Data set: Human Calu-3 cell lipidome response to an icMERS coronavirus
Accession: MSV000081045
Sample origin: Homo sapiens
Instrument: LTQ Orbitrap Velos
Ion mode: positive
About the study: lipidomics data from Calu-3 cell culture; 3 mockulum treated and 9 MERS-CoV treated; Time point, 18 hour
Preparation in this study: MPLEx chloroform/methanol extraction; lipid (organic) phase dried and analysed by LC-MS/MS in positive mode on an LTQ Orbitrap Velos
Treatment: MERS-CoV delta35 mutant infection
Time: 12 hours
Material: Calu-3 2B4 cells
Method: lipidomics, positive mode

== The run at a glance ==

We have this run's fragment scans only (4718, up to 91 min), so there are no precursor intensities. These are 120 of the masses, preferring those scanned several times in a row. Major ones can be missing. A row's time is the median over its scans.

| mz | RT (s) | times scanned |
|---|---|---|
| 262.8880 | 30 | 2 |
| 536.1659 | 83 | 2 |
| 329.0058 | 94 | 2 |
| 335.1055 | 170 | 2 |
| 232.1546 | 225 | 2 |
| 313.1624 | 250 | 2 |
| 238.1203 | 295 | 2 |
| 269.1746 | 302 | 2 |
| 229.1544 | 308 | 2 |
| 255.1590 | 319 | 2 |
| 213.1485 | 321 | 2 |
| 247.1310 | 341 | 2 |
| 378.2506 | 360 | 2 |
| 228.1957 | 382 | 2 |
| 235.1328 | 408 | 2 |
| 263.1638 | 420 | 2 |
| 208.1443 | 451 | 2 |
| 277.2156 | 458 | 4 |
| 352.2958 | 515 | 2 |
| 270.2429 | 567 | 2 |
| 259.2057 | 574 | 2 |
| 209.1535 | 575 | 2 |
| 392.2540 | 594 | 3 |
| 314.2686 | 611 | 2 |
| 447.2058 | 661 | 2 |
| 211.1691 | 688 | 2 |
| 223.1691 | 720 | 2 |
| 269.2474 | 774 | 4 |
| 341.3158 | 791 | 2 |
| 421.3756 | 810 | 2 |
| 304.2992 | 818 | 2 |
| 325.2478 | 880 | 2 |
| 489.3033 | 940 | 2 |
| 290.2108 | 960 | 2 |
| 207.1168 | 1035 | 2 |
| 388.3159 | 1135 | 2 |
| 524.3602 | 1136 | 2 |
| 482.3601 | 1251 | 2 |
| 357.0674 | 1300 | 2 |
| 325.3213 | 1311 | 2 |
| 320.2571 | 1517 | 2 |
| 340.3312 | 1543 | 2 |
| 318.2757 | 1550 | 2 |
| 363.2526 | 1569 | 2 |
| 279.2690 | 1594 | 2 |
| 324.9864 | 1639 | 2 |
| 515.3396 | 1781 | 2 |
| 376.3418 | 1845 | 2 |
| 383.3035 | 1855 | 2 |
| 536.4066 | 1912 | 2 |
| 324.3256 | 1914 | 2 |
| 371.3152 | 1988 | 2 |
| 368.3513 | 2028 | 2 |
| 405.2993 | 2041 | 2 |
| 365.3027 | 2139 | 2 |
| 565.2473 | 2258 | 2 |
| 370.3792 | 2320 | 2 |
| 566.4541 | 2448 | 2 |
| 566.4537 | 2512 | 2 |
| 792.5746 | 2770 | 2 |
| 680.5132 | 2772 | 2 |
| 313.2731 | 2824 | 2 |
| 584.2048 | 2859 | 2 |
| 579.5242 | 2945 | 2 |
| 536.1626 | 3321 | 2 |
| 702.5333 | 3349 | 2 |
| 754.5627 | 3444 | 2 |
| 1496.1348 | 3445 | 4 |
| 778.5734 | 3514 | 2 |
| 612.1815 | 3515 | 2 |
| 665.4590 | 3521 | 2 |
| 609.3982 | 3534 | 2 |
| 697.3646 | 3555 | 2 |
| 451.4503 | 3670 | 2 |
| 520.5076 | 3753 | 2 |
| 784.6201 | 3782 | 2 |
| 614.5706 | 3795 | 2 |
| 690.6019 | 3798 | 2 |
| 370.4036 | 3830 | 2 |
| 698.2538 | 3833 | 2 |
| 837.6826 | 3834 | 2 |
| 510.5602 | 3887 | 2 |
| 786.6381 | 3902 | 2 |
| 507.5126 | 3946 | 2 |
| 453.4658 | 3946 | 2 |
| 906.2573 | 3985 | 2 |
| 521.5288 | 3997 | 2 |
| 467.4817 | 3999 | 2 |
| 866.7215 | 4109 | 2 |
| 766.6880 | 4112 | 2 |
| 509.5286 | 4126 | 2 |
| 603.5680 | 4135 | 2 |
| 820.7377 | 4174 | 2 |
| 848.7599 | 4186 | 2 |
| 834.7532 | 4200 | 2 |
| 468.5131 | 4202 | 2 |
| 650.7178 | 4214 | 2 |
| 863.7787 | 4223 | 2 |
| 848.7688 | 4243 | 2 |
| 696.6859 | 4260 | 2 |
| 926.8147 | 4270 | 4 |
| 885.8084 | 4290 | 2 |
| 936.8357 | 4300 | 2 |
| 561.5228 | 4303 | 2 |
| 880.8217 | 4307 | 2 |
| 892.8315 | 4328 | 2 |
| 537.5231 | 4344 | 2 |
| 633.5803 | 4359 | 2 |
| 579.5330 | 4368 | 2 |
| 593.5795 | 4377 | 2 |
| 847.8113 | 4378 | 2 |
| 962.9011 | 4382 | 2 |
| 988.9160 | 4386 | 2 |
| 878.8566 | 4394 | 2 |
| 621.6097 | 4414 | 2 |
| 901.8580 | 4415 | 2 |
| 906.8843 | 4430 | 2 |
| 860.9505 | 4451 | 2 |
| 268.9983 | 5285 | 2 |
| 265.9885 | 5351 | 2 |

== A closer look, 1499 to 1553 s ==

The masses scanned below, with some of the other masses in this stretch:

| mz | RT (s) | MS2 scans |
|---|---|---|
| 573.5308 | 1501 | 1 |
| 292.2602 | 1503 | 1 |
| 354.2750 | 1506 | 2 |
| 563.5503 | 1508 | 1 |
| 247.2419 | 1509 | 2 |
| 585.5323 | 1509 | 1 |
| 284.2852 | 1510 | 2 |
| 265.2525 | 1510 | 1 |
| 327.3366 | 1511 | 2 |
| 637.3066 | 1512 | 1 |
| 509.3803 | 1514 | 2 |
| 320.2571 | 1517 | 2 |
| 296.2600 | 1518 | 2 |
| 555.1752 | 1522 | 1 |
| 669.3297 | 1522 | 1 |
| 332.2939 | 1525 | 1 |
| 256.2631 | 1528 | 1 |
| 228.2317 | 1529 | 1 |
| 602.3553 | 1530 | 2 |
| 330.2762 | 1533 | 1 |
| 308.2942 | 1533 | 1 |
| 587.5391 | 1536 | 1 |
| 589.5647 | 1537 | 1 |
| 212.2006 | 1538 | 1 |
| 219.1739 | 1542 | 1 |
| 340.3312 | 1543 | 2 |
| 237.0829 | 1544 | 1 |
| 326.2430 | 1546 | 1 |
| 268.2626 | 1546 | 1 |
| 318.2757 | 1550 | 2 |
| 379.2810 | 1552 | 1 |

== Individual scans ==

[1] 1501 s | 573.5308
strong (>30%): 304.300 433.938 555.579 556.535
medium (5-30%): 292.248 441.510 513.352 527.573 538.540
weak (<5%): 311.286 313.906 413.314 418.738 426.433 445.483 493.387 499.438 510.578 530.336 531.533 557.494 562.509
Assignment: Best ion formula, uncertain: C35H70N2NaO2+. Another ion of the same compound would help confirm this. Much of the strong signal is not assigned to this ion.

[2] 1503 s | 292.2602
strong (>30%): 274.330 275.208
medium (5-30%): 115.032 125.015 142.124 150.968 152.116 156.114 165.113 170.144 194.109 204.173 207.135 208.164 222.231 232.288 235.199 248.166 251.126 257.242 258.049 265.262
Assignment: Best ion formula, uncertain: C17H35NNaO+. Another ion of the same compound would help confirm this. Much of the strong signal is not assigned to this ion.

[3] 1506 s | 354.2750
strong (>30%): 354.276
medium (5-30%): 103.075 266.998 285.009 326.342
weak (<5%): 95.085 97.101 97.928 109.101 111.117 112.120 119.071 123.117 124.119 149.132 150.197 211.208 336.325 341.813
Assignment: Best ion formula, uncertain: C22H37NNaO+. Another ion of the same compound would help confirm this.

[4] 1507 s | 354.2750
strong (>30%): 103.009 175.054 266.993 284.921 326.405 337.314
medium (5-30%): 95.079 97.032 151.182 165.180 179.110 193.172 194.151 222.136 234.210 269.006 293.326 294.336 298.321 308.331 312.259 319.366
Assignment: Best ion formula, uncertain: C22H37NNaO+. Another ion of the same compound would help confirm this. Much of the strong signal is not assigned to this ion.

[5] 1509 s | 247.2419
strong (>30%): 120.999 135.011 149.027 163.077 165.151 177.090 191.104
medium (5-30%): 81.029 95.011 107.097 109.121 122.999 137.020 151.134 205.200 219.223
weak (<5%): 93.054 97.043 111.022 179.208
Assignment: Ion formula C18H31+; adduct and structure open. A better scan would help confirm this. Much of the strong signal is not assigned to this ion.

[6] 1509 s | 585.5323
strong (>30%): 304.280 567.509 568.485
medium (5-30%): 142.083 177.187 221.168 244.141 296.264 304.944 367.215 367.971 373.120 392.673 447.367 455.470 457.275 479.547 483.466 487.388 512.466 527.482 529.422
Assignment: Ion formula C36H70N2NaO2+; adduct and structure open. Another ion of the same compound would help confirm this. Much of the strong signal is not assigned to this ion.

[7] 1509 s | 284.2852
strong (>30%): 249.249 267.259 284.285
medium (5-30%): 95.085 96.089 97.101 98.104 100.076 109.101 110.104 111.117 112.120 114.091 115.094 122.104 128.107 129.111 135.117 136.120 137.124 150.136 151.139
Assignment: Neutral losses: NH3 to 267.259, H2O + NH3 to 249.249.

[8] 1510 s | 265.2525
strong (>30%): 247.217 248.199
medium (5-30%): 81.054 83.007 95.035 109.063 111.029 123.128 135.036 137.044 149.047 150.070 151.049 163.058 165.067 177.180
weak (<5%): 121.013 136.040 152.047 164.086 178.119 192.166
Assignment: Ion formula C18H33O+; adduct and structure open. A better scan would help confirm this. Much of the strong signal is not assigned to this ion.

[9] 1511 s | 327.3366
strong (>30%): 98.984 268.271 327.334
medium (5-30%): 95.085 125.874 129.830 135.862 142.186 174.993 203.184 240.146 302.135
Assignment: Ion formula C20H43N2O+; adduct and structure open. A better scan would help confirm this.

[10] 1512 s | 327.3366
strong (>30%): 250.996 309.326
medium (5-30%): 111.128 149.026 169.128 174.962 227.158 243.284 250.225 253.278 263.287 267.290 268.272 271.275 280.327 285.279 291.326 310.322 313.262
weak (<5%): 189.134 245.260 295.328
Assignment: Ion formula C20H43N2O+; adduct and structure open. A better scan would help confirm this.

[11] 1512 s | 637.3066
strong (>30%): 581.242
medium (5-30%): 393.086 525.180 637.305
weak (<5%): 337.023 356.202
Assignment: Formula candidates: C29H49O15+ 0.78. Top candidate: [M+H]+ of C29H48O15. If C29H49O15+: peaks explained: 581.242 C25H41O15+, 525.180 C21H33O15+, 393.086 C11H21O15+.

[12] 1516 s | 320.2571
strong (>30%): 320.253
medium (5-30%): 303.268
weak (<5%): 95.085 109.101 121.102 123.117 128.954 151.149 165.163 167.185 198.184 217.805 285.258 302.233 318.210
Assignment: Fragments with one fitting formula: 165.163 C12H21+, 123.117 C9H15+, 121.102 C9H13+, 109.101 C8H13+, 95.085 C7H11+.

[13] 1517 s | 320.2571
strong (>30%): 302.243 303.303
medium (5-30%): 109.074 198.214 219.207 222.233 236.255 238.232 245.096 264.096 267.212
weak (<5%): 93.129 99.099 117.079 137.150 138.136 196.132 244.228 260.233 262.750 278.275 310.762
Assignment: Best ion formula, uncertain: C18H35NNaO2+. Another ion of the same compound would help confirm this. Much of the strong signal is not assigned to this ion.

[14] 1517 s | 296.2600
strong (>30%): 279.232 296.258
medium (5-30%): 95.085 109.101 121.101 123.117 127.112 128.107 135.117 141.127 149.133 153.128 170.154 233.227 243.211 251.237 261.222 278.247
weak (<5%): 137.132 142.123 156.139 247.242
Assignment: Fragments with one fitting formula: 170.154 C10H20NO+, 153.128 C10H17O+, 149.133 C11H17+, 141.127 C9H17O+, 135.117 C10H15+, 128.107 C7H14NO+, 127.112 C8H15O+, 123.117 C9H15+, 121.101 C9H13+, 109.101 C8H13+, 95.085 C7H11+.

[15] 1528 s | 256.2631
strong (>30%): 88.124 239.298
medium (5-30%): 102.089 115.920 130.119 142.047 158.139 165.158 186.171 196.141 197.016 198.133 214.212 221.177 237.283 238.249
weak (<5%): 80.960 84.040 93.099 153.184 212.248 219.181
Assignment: Best ion formula, uncertain: C16H34NO+.

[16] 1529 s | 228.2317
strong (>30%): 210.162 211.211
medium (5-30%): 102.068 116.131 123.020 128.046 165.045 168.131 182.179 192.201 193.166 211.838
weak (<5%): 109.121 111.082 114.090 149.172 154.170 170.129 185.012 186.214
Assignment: Best ion formula, uncertain: C14H30NO+. A better scan would help confirm this. Much of the strong signal is not assigned to this ion.

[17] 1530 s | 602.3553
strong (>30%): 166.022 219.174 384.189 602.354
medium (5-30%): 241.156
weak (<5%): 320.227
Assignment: Likely Cn1c(=O)n(Cc2cc(C(C)(C)C)c(O)c(C(C)(C)C)c2)c(=O)n(Cc2cc(C(C)(C)C)c(O)c(C(C)(C)C)c2)c1=O (C34H49N3O5, [M+Na]+). Estimated probability 0.77. Likely class: Benzene and substituted derivatives.
Candidates for C34H49N3O5 [M+Na]+, with the chance of each: 0.77 Cn1c(=O)n(Cc2cc(C(C)(C)C)c(O)c(C(C)(C)C)c2)c(=O)n(Cc2cc(C(C)(C)C)c(O)c(C(C)(C)C)c2)c1=O; 0.23 not listed
Peak assignments: 166.022 C4H5N3NaO3+; 219.174 C15H23O+; 241.156 C15H22NaO+; 384.189 C19H27N3NaO4+; 602.354 C34H49N3NaO5+ precursor

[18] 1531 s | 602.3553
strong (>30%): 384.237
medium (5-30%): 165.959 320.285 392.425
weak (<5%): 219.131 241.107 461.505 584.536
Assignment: Likely Cn1c(=O)n(Cc2cc(C(C)(C)C)c(O)c(C(C)(C)C)c2)c(=O)n(Cc2cc(C(C)(C)C)c(O)c(C(C)(C)C)c2)c1=O (C34H49N3O5, [M+Na]+). Estimated probability 0.73. Likely class: Benzene and substituted derivatives. A better scan would help confirm this.
Candidates for C34H49N3O5 [M+Na]+, with the chance of each: 0.73 Cn1c(=O)n(Cc2cc(C(C)(C)C)c(O)c(C(C)(C)C)c2)c(=O)n(Cc2cc(C(C)(C)C)c(O)c(C(C)(C)C)c2)c1=O; 0.27 not listed
Peak assignments: 384.237 C21H33N2NaO3+•

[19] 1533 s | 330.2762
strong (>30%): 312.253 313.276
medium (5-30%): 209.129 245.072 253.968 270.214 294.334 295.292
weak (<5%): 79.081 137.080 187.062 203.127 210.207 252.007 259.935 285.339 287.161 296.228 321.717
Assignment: Ion formula C20H37NNaO+; adduct and structure open. Another ion of the same compound would help confirm this.

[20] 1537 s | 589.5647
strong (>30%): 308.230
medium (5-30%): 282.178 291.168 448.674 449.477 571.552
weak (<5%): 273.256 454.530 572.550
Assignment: Best ion formula, uncertain: C38H73N2O2+. A better scan would help confirm this. Much of the strong signal is not assigned to this ion.

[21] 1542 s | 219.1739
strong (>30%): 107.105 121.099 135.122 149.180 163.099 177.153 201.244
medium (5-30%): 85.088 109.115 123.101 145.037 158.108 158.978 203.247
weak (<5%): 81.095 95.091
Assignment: Best ion formula, uncertain: C15H23O+. A better scan would help confirm this. Much of the strong signal is not assigned to this ion.

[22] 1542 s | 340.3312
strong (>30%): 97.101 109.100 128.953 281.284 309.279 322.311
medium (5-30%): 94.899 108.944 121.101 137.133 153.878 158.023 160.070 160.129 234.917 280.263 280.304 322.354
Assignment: Fragments with one fitting formula: 137.133 C10H17+, 121.101 C9H13+, 109.100 C8H13+, 97.101 C7H13+.

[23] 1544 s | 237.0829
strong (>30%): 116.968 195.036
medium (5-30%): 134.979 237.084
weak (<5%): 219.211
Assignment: Reads as inorganic or metal-containing ion. Estimated probability 0.93.

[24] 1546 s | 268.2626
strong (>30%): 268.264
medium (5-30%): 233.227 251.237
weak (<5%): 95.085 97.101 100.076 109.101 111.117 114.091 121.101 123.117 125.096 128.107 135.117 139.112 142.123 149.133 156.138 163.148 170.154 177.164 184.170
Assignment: A weak lead: FA 17:1 amide, C17H33NO, [M+H]+. Estimated probability 0.54.
Peak assignments: 95.085 C7H11+ loss of C10H23NO; 97.101 C7H13+ loss of C10H21NO; 100.076 C5H10NO+ loss of C12H24; 109.101 C8H13+ loss of C9H21NO; 111.117 C8H15+ loss of C9H19NO; 114.091 C6H12NO+ loss of C11H22; 121.101 C9H13+; 123.117 C9H15+ loss of C8H19NO; 125.096 C8H13O+ loss of C9H21N; 128.107 C7H14NO+ loss of C10H20; 135.117 C10H15+; 139.112 C9H15O+ loss of C8H19N; 142.123 C8H16NO+ loss of C9H18; 156.138 C9H18NO+ loss of C8H16; 170.154 C10H20NO+ loss of C7H14; 184.170 C11H22NO+ loss of C6H12; 233.227 C17H29+ loss of H2O + NH3; 251.237 C17H31O+ loss of NH3; 268.264 C17H34NO+ precursor

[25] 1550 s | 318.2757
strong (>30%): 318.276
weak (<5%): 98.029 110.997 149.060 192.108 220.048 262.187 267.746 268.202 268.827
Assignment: Best ion formula, uncertain: C19H37NNaO+. Another ion of the same compound would help confirm this.

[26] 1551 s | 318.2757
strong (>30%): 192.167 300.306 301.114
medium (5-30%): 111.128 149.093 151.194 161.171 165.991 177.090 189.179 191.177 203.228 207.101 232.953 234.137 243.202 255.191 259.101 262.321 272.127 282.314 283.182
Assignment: Best ion formula, uncertain: C19H37NNaO+. Another ion of the same compound would help confirm this. Much of the strong signal is not assigned to this ion.

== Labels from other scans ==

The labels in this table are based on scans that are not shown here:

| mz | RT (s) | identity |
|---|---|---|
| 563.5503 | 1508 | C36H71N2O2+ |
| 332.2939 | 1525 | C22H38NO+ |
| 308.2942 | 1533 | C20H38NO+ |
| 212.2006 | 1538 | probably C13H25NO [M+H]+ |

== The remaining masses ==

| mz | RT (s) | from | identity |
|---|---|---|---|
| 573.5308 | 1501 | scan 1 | tentatively C35H70N2NaO2+ (the spectrum may be mixed) |
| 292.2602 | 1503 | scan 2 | tentatively C17H35NNaO+ (the spectrum may be mixed) |
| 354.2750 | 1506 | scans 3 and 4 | tentatively C22H37NNaO+ |
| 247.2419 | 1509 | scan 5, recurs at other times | probably C18H31+ (the spectrum may be mixed) (perhaps background, or a peak's tail) |
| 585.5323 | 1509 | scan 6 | probably C36H70N2NaO2+ (the spectrum may be mixed) |
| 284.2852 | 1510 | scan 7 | no label |
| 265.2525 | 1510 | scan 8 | probably C18H33O+ (the spectrum may be mixed) |
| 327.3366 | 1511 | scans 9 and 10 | probably C20H43N2O+ |
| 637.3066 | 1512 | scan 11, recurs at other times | no label (perhaps background, or a peak's tail) |
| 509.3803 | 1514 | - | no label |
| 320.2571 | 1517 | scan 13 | tentatively C18H35NNaO2+ (the spectrum may be mixed) |
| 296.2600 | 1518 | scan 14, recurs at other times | no label (perhaps background, or a peak's tail) |
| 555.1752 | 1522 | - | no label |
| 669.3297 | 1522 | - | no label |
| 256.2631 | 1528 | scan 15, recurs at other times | tentatively C16H34NO+ (perhaps background, or a peak's tail) |
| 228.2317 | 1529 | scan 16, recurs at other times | tentatively C14H30NO+ (the spectrum may be mixed) (perhaps background, or a peak's tail) |
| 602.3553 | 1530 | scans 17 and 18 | likely Cn1c(=O)n(Cc2cc(C(C)(C)C)c(O)c(C(C)(C)C)c2)c(=O)n(Cc2cc(C(C)(C)C)c(O)c(C(C)(C)C)c2)c1=O, C34H49N3O5 [M+Na]+, usually a lab contaminant |
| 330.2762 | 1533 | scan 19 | probably C20H37NNaO+ |
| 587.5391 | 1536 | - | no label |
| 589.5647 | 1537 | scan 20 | tentatively C38H73N2O2+ (the spectrum may be mixed) |
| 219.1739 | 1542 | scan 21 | tentatively C15H23O+ (the spectrum may be mixed) |
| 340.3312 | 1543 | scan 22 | no label |
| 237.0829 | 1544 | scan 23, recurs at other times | probably an inorganic or metal-containing ion (perhaps background, or a peak's tail) |
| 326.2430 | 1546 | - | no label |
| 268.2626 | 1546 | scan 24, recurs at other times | tentatively FA 17:1 amide, C17H33NO [M+H]+, usually a lab contaminant (perhaps background, or a peak's tail) |
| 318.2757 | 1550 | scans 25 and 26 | tentatively C19H37NNaO+ |
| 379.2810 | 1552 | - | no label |